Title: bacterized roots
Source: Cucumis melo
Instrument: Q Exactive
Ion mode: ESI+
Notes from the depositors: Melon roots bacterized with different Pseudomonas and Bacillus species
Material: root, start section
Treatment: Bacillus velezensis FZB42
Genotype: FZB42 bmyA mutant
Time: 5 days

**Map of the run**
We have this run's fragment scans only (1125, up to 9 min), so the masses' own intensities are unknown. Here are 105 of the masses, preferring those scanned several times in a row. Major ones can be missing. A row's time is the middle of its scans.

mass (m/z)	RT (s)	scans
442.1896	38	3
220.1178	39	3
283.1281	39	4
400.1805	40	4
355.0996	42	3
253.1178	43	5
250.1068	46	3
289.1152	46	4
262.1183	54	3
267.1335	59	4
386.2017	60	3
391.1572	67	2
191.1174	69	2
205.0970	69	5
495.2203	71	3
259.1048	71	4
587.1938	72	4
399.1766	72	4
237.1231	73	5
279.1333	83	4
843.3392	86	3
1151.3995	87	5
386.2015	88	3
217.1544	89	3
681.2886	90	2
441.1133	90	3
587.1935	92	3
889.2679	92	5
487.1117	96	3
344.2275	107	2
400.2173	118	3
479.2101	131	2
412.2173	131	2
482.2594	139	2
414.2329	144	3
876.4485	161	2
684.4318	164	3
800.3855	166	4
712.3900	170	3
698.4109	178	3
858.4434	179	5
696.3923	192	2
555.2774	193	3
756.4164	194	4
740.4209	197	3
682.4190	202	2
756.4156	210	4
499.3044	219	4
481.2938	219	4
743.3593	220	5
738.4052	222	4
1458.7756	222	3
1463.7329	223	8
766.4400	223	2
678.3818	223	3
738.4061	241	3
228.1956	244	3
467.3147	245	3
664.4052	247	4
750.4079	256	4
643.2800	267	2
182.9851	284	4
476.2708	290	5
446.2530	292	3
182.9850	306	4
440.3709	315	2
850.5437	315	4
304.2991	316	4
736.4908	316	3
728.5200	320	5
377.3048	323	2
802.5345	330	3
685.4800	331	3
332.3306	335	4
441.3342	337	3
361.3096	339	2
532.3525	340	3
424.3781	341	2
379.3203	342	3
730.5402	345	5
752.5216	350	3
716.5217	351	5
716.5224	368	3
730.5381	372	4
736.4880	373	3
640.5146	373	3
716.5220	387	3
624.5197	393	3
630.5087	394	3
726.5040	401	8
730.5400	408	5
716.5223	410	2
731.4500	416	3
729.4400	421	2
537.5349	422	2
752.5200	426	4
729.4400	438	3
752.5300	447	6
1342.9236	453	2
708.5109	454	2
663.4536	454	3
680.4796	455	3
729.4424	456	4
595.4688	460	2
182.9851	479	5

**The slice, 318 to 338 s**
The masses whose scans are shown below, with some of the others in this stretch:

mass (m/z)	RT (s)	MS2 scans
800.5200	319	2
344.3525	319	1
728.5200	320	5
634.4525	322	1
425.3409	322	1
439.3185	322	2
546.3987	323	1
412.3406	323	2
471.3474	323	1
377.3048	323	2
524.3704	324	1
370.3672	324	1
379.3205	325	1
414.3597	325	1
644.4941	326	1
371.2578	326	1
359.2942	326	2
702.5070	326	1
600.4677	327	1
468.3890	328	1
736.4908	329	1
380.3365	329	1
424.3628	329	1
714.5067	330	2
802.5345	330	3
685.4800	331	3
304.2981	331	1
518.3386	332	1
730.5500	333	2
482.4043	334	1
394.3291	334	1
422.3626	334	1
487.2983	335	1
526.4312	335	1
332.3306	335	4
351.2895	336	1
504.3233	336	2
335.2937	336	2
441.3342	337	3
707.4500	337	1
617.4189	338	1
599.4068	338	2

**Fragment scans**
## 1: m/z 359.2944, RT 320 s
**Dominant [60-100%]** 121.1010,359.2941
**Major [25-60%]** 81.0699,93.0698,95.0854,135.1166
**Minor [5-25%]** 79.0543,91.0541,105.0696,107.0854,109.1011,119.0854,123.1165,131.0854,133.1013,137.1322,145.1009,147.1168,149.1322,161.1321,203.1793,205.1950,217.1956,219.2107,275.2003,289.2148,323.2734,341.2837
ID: The ion is C24H39O2+.
Peaks:
359.2941 C24H39O2+ (precursor)
341.2837 C24H37O+ (loss of H2O)
323.2734 C24H35+ (loss of 2 H2O)
289.2148 C19H29O2+ (loss of C5H10)
275.2003 C18H27O2+ (loss of C6H12)
219.2107 C16H27+
217.1956 C16H25+
205.1950 C15H25+
203.1793 C15H23+
161.1321 C12H17+
149.1322 C11H17+
147.1168 C11H15+
145.1009 C11H13+
137.1322 C10H17+
135.1166 C10H15+
133.1013 C10H13+
131.0854 C10H11+
123.1165 C9H15+
121.1010 C9H13+
119.0854 C9H11+
109.1011 C8H13+
107.0854 C8H11+
105.0696 C8H9+
95.0854 C7H11+
93.0698 C7H9+
91.0541 C7H7+
81.0699 C6H9+
79.0543 C6H7+

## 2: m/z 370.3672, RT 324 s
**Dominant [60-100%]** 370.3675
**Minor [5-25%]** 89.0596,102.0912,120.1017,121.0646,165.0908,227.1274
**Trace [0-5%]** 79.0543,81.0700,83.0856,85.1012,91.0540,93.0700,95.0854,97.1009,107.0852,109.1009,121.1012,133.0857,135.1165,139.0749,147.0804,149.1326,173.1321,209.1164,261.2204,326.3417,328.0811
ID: Low-mass fragments fit 149.1326 C11H17+, 135.1165 C10H15+, 133.0857 C6H13O3+, 121.1012 C9H13+, 121.0646 C8H9O+, 120.1017 C5H14NO2+, 102.0912 C5H12NO+, 97.1009 C7H13+, 95.0854 C7H11+, 93.0700 C7H9+, 89.0596 C4H9O2+, 85.1012 C6H13+, 83.0856 C6H11+, 81.0700 C6H9+. Formula: undetermined. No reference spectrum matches.

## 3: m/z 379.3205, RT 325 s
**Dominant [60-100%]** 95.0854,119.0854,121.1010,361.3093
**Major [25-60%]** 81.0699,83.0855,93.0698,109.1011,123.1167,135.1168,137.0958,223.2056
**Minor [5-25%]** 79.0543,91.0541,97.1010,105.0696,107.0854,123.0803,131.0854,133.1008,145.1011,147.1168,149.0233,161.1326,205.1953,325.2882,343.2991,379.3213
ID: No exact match. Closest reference: FA 20:2 ([M+H]+ 309.2788), shifted by +70.0419 (+C4H6O). Likely C24H42O3, observed as [M+H]+. Treat the relationship as a lead only.
Peaks:
379.3213 C24H43O3+ (precursor)
361.3093 C24H41O2+ (loss of H2O)
343.2991 C24H39O+ (loss of 2 H2O)
161.1326 C12H17+
147.1168 C11H15+
137.0958 C9H13O+
135.1168 C10H15+
133.1008 C10H13+
123.1167 C9H15+
123.0803 C8H11O+
121.1010 C9H13+
119.0854 C9H11+
109.1011 C8H13+
107.0854 C8H11+
105.0696 C8H9+
97.1010 C7H13+
95.0854 C7H11+
93.0698 C7H9+
91.0541 C7H7+
83.0855 C6H11+
81.0699 C6H9+
79.0543 C6H7+

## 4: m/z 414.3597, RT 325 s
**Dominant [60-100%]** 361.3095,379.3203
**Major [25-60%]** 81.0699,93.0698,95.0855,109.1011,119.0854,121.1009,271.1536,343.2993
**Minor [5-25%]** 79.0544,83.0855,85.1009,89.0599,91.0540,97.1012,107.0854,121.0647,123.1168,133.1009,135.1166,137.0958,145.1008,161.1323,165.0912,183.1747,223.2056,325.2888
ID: Low-mass fragments fit 165.0912 C10H13O2+, 161.1323 C12H17+, 145.1008 C11H13+, 137.0958 C9H13O+, 135.1166 C10H15+, 133.1009 C10H13+, 123.1168 C9H15+, 121.1009 C9H13+, 121.0647 C8H9O+, 119.0854 C9H11+, 109.1011 C8H13+, 107.0854 C8H11+, 97.1012 C7H13+, 95.0855 C7H11+, 93.0698 C7H9+, 91.0540 C7H7+, 89.0599 C4H9O2+, 85.1009 C6H13+, 83.0855 C6H11+, 81.0699 C6H9+, 79.0544 C6H7+. Formula: undetermined. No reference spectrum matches.

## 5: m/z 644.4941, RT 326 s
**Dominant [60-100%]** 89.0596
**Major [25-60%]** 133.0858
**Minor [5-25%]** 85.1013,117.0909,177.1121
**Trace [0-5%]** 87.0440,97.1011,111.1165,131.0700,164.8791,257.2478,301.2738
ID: [M+NH4]+ of C32H66O11; a weak lead is CCCCCCCCCCCCOCCOCCOCCOCCOCCOCCOCCOCCOCCOCCO or something close to it. Class: Organooxygen compounds.
Peaks:
177.1121 C8H17O4+
133.0858 C6H13O3+
117.0909 C6H13O2+
89.0596 C4H9O2+
85.1013 C6H13+

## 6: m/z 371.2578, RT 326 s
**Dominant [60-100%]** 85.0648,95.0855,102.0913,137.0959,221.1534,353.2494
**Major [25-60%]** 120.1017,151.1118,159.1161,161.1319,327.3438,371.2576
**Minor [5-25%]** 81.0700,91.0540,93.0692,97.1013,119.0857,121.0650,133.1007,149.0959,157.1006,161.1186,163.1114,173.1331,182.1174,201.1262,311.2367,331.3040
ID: Ion C24H35O3+, likely [M+H]+ of C24H34O3; structure open. Class: Steroids and steroid derivatives.
Peaks:
371.2576 C24H35O3+ (precursor)
311.2367 C22H31O+ (loss of C2H4O2)
221.1534 C14H21O2+
201.1262 C14H17O+
173.1331 C13H17+
163.1114 C11H15O+
161.1319 C12H17+
159.1161 C12H15+
157.1006 C12H13+
151.1118 C10H15O+
149.0959 C10H13O+
137.0959 C9H13O+
133.1007 C10H13+
121.0650 C8H9O+
119.0857 C9H11+
97.1013 C7H13+
95.0855 C7H11+
93.0692 C7H9+
91.0540 C7H7+
85.0648 C5H9O+
81.0700 C6H9+
Chance of each structure for C24H34O3 [M+H]+:
CC(=O)C1CCC2(C)C3CC=C4C(CCC(=O)C4(C)C)C3(C)C(=O)CC12C (in silico) 0.12
other 0.88

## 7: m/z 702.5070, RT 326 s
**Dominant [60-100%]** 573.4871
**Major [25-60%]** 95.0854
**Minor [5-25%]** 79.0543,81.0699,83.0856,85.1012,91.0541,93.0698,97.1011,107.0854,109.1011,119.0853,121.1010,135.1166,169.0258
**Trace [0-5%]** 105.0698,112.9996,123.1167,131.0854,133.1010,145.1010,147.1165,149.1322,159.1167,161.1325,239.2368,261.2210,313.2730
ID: The ion is C38H73NO8P+. Class: Glycerophospholipids.
Peaks:
573.4871 C37H65O4+
239.2368 C16H31O+
169.0258 C4H10O5P+
135.1166 C10H15+
133.1010 C10H13+
123.1167 C9H15+
121.1010 C9H13+
119.0853 C9H11+
109.1011 C8H13+
107.0854 C8H11+
105.0698 C8H9+
97.1011 C7H13+
95.0854 C7H11+
93.0698 C7H9+
91.0541 C7H7+
85.1012 C6H13+
83.0856 C6H11+
81.0699 C6H9+
79.0543 C6H7+

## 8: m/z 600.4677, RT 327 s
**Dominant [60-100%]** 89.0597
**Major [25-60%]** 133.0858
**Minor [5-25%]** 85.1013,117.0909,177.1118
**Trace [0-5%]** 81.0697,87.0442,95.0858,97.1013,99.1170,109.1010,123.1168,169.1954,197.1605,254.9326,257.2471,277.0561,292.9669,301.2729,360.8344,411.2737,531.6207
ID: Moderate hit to Polidocanol, CCCCCCCCCCCCOCCOCCOCCOCCOCCOCCOCCOCCOCCO; C30H62O10 as [M+NH4]+. The formula is firmer than the structure. Branching and double-bond position are not determined by this spectrum. Belongs to Organic oxygen compounds / Organooxygen compounds.
Peaks:
301.2729 C18H37O3+
257.2471 C16H33O2+
177.1118 C8H17O4+
133.0858 C6H13O3+
117.0909 C6H13O2+
89.0597 C4H9O2+
85.1013 C6H13+

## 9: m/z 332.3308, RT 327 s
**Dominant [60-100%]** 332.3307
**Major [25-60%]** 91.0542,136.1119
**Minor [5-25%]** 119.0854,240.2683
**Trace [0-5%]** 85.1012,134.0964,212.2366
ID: The ion is C23H42N+. Class: Benzene and substituted derivatives.
Peaks:
332.3307 C23H42N+ (precursor)
240.2683 C16H34N+ (loss of C7H8)
136.1119 C9H14N+
119.0854 C9H11+
91.0542 C7H7+

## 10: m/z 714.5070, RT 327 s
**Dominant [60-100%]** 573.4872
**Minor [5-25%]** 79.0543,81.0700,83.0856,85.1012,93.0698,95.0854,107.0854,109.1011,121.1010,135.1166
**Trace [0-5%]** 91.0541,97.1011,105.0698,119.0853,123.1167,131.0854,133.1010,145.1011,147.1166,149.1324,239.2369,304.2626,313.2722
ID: Level 3: PE 34:3 | C39H72NO8P | [M+H]+.
Peaks:
573.4872 C37H65O4+
304.2626 C20H34NO+
135.1166 C10H15+
123.1167 C9H15+
121.1010 C9H13+
109.1011 C8H13+
107.0854 C8H11+
97.1011 C7H13+
95.0854 C7H11+
93.0698 C7H9+
91.0541 C7H7+
85.1012 C6H13+
83.0856 C6H11+
81.0700 C6H9+
79.0543 C6H7+

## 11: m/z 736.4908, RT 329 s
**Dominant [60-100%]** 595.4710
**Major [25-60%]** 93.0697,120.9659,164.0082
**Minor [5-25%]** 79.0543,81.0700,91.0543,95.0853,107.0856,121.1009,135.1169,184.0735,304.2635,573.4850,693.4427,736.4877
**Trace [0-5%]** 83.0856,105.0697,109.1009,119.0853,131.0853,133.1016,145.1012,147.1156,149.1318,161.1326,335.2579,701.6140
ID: The ion is C39H72NNaO8P+. Class: Glycerophospholipids.
Peaks:
736.4877 C39H72NNaO8P+ (precursor)
693.4427 C37H67NaO8P+ (loss of C2H5N)
335.2579 C21H35O3+
304.2635 C20H34NO+
164.0082 C2H8NNaO4P+
145.1012 C11H13+
135.1169 C10H15+
131.0853 C10H11+
121.1009 C9H13+
107.0856 C8H11+
105.0697 C8H9+
95.0853 C7H11+
93.0697 C7H9+
91.0543 C7H7+
81.0700 C6H9+
79.0543 C6H7+

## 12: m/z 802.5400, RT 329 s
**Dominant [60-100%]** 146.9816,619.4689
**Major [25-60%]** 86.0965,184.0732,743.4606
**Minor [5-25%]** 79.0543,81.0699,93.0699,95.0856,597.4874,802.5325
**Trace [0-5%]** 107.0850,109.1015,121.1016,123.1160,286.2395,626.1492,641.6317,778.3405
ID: Ion C44H78NNaO8P+, likely [M+Na]+ of C44H78NO8P; structure open.
Peaks:
802.5325 C44H78NNaO8P+ (precursor)
743.4606 C41H69NaO8P+ (loss of C3H9N)
597.4874 C39H65O4+
146.9816 C2H5NaO4P+
95.0856 C7H11+
93.0699 C7H9+
86.0965 C5H12N+
81.0699 C6H9+
79.0543 C6H7+

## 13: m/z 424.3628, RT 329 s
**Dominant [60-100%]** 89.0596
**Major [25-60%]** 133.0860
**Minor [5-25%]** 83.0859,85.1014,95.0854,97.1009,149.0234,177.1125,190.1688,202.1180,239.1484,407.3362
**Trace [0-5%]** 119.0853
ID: Likely Laureth-5, CCCCCCCCCCCCOCCOCCOCCOCCOCCO or a close isomer (C22H46O6, [M+NH4]+). Class: Organooxygen compounds.
Peaks:
407.3362 C22H47O6+ (loss of NH3)
239.1484 C10H23O6+
119.0853 C9H11+
97.1009 C7H13+
95.0854 C7H11+
85.1014 C6H13+
83.0859 C6H11+

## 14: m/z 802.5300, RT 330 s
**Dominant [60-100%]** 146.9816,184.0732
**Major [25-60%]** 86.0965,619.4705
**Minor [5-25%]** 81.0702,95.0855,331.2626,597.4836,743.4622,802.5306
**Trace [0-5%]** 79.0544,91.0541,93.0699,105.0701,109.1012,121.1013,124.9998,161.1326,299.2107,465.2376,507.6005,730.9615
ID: Lipid PC 36:5 (C44H78NO8P, [M+Na]+); chains and positions are not fixed.
Peaks:
802.5306 C44H78NNaO8P+ (precursor)
743.4622 C41H69NaO8P+ (loss of C3H9N)
331.2626 C22H35O2+
146.9816 C2H5NaO4P+
95.0855 C7H11+
86.0965 C5H12N+
81.0702 C6H9+

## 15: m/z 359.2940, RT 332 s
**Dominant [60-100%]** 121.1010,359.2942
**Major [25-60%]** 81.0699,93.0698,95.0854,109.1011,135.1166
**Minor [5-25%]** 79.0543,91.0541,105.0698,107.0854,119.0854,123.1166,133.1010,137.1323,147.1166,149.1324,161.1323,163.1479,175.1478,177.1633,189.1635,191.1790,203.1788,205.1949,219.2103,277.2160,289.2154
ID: The ion is C24H39O2+. Class: Steroids and steroid derivatives.
Peaks:
359.2942 C24H39O2+ (precursor)
289.2154 C19H29O2+ (loss of C5H10)
277.2160 C18H29O2+ (loss of C6H10)
219.2103 C16H27+
205.1949 C15H25+
203.1788 C15H23+
191.1790 C14H23+
189.1635 C14H21+
177.1633 C13H21+
175.1478 C13H19+
163.1479 C12H19+
161.1323 C12H17+
149.1324 C11H17+
147.1166 C11H15+
137.1323 C10H17+
135.1166 C10H15+
133.1010 C10H13+
123.1166 C9H15+
121.1010 C9H13+
119.0854 C9H11+
109.1011 C8H13+
107.0854 C8H11+
105.0698 C8H9+
95.0854 C7H11+
93.0698 C7H9+
91.0541 C7H7+
81.0699 C6H9+
79.0543 C6H7+

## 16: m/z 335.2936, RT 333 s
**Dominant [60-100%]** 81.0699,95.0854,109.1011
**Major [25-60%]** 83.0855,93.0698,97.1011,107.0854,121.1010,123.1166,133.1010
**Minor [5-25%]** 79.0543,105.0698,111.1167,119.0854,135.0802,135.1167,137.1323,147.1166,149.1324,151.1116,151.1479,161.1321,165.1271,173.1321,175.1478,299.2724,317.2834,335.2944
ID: The ion is C22H39O2+.
Peaks:
335.2944 C22H39O2+ (precursor)
317.2834 C22H37O+ (loss of H2O)
299.2724 C22H35+ (loss of 2 H2O)
175.1478 C13H19+
173.1321 C13H17+
165.1271 C11H17O+
161.1321 C12H17+
151.1479 C11H19+
151.1116 C10H15O+
149.1324 C11H17+
147.1166 C11H15+
137.1323 C10H17+
135.1167 C10H15+
135.0802 C9H11O+
133.1010 C10H13+
123.1166 C9H15+
121.1010 C9H13+
119.0854 C9H11+
111.1167 C8H15+
109.1011 C8H13+
107.0854 C8H11+
105.0698 C8H9+
97.1011 C7H13+
95.0854 C7H11+
93.0698 C7H9+
83.0855 C6H11+
81.0699 C6H9+
79.0543 C6H7+

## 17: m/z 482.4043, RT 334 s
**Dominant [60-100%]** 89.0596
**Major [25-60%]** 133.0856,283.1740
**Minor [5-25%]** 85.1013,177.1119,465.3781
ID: Ion C25H56NO7+, likely [M+NH4]+ of C25H52O7; structure open. Class: Organooxygen compounds.
Peaks:
465.3781 C25H53O7+ (loss of NH3)
283.1740 C12H27O7+
85.1013 C6H13+
Chance of each structure for C25H52O7 [M+NH4]+:
CCCCCCCCCCCCCOCCOCCOCCOCCOCCOCCO 0.28
CCCCCCCCCCCC(C)OCCOCCOCCOCCOCCOCCO (in silico) 0.06
other 0.66

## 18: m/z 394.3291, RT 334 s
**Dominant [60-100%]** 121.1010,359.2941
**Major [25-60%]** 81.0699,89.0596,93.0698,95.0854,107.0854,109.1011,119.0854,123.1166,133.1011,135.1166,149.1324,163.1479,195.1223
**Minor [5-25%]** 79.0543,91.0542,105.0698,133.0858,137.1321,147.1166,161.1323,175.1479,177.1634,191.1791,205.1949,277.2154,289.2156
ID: Ion formula probably C24H44NO3+. A better scan would help confirm this.
Peaks:
359.2941 C24H39O2+ (loss of H2O + NH3)
277.2154 C18H29O2+
205.1949 C15H25+
191.1791 C14H23+
177.1634 C13H21+
175.1479 C13H19+
163.1479 C12H19+
161.1323 C12H17+
149.1324 C11H17+
147.1166 C11H15+
137.1321 C10H17+
135.1166 C10H15+
133.1011 C10H13+
123.1166 C9H15+
121.1010 C9H13+
119.0854 C9H11+
109.1011 C8H13+
107.0854 C8H11+
105.0698 C8H9+
95.0854 C7H11+
93.0698 C7H9+
91.0542 C7H7+
81.0699 C6H9+
79.0543 C6H7+

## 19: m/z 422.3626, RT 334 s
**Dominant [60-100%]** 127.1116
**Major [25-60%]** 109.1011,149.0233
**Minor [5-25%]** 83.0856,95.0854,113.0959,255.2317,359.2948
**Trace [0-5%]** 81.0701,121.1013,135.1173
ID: Low-mass fragments fit 127.1116 C8H15O+, 113.0959 C7H13O+, 109.1011 C8H13+, 95.0854 C7H11+, 83.0856 C6H11+. Formula: undetermined. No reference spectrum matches.

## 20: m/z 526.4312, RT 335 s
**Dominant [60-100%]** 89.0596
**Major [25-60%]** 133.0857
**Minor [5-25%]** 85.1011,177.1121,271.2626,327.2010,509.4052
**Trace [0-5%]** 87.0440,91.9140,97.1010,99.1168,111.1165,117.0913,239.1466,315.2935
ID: Ion C27H60NO8+, likely [M+NH4]+ of C27H56O8; structure open. Class: Organooxygen compounds.
Peaks:
509.4052 C27H57O8+ (loss of NH3)
327.2010 C14H31O8+
271.2626 C17H35O2+
85.1011 C6H13+
Chance of each structure for C27H56O8 [M+NH4]+:
CCCCCCCCCCCCCOCCOCCOCCOCCOCCOCCOCCO 0.19
CCCCCCCCCCCC(C)OCCOCCOCCOCCOCCOCCOCCO (in silico) 0.10
other 0.71

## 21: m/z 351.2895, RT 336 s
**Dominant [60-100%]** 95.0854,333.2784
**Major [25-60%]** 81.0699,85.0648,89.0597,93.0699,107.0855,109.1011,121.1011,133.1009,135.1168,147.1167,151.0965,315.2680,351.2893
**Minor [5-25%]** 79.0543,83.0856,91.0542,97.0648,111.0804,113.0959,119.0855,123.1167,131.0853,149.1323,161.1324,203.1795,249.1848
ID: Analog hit: FA 18:2 | [M+H-H2O]+ | delta +88.0524 | +C4H8O2. That gives C22H39O3+. The link is tentative.
Peaks:
351.2893 C22H39O3+ (precursor)
333.2784 C22H37O2+ (loss of H2O)
249.1848 C16H25O2+
203.1795 C15H23+
161.1324 C12H17+
149.1323 C11H17+
147.1167 C11H15+
135.1168 C10H15+
133.1009 C10H13+
123.1167 C9H15+
121.1011 C9H13+
119.0855 C9H11+
113.0959 C7H13O+
111.0804 C7H11O+
109.1011 C8H13+
107.0855 C8H11+
97.0648 C6H9O+
95.0854 C7H11+
93.0699 C7H9+
91.0542 C7H7+
85.0648 C5H9O+
83.0856 C6H11+
81.0699 C6H9+
79.0543 C6H7+

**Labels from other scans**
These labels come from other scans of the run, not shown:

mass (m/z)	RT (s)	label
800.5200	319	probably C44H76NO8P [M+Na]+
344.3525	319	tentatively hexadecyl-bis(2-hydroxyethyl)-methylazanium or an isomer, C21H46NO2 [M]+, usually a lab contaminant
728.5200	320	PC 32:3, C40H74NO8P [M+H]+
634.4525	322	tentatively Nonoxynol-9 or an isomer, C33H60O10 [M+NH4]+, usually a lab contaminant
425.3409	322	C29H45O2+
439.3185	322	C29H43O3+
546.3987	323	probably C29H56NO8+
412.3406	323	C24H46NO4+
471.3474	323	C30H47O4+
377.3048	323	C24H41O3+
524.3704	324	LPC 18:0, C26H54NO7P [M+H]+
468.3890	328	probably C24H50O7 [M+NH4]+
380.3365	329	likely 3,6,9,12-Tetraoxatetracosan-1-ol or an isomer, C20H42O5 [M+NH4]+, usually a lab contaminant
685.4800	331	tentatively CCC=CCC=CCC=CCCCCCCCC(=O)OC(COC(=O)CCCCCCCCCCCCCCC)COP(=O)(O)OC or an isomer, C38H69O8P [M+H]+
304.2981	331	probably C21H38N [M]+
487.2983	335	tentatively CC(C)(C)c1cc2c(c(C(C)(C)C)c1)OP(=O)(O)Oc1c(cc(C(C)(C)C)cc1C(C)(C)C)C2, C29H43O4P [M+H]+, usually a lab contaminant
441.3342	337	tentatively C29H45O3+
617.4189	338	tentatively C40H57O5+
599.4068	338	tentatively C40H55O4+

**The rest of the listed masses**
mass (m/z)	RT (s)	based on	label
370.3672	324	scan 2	unknown
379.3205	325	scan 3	probably C24H42O3 [M+H]+
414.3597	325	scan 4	unknown
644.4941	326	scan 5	tentatively CCCCCCCCCCCCOCCOCCOCCOCCOCCOCCOCCOCCOCCOCCO or an isomer, C32H66O11 [M+NH4]+, usually a lab contaminant
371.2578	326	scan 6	probably C24H34O3 [M+H]+
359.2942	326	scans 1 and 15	C24H39O2+
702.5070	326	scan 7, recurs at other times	C38H73NO8P+ (perhaps background, or a peak's tail)
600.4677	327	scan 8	tentatively Polidocanol or an isomer, C30H62O10 [M+NH4]+, usually a lab contaminant
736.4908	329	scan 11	C39H72NNaO8P+
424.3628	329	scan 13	likely Laureth-5 or an isomer, C22H46O6 [M+NH4]+, usually a lab contaminant
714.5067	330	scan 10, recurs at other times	PE 34:3, C39H72NO8P [M+H]+ (perhaps background, or a peak's tail)
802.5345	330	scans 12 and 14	PC 36:5, C44H78NO8P [M+Na]+
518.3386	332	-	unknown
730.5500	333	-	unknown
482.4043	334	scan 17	probably C25H52O7 [M+NH4]+
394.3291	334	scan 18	tentatively C24H44NO3+
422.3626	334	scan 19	unknown
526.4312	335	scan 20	probably C27H56O8 [M+NH4]+
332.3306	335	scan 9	C23H42N+
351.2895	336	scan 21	C22H39O3+
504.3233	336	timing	probably [M+NH4]+ of the molecule that gives 487.2983 (C29H43O4P), usually a lab contaminant
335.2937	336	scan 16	C22H39O2+
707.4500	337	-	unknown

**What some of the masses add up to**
- At 335 s, 2 masses probably come from one molecule, tentatively CC(C)(C)c1cc2c(c(C(C)(C)C)c1)OP(=O)(O)Oc1c(cc(C(C)(C)C)cc1C(C)(C)C)C2 (C29H43O4P), usually a lab contaminant: 487.2983 [M+H]+ and 504.3233 [M+NH4]+.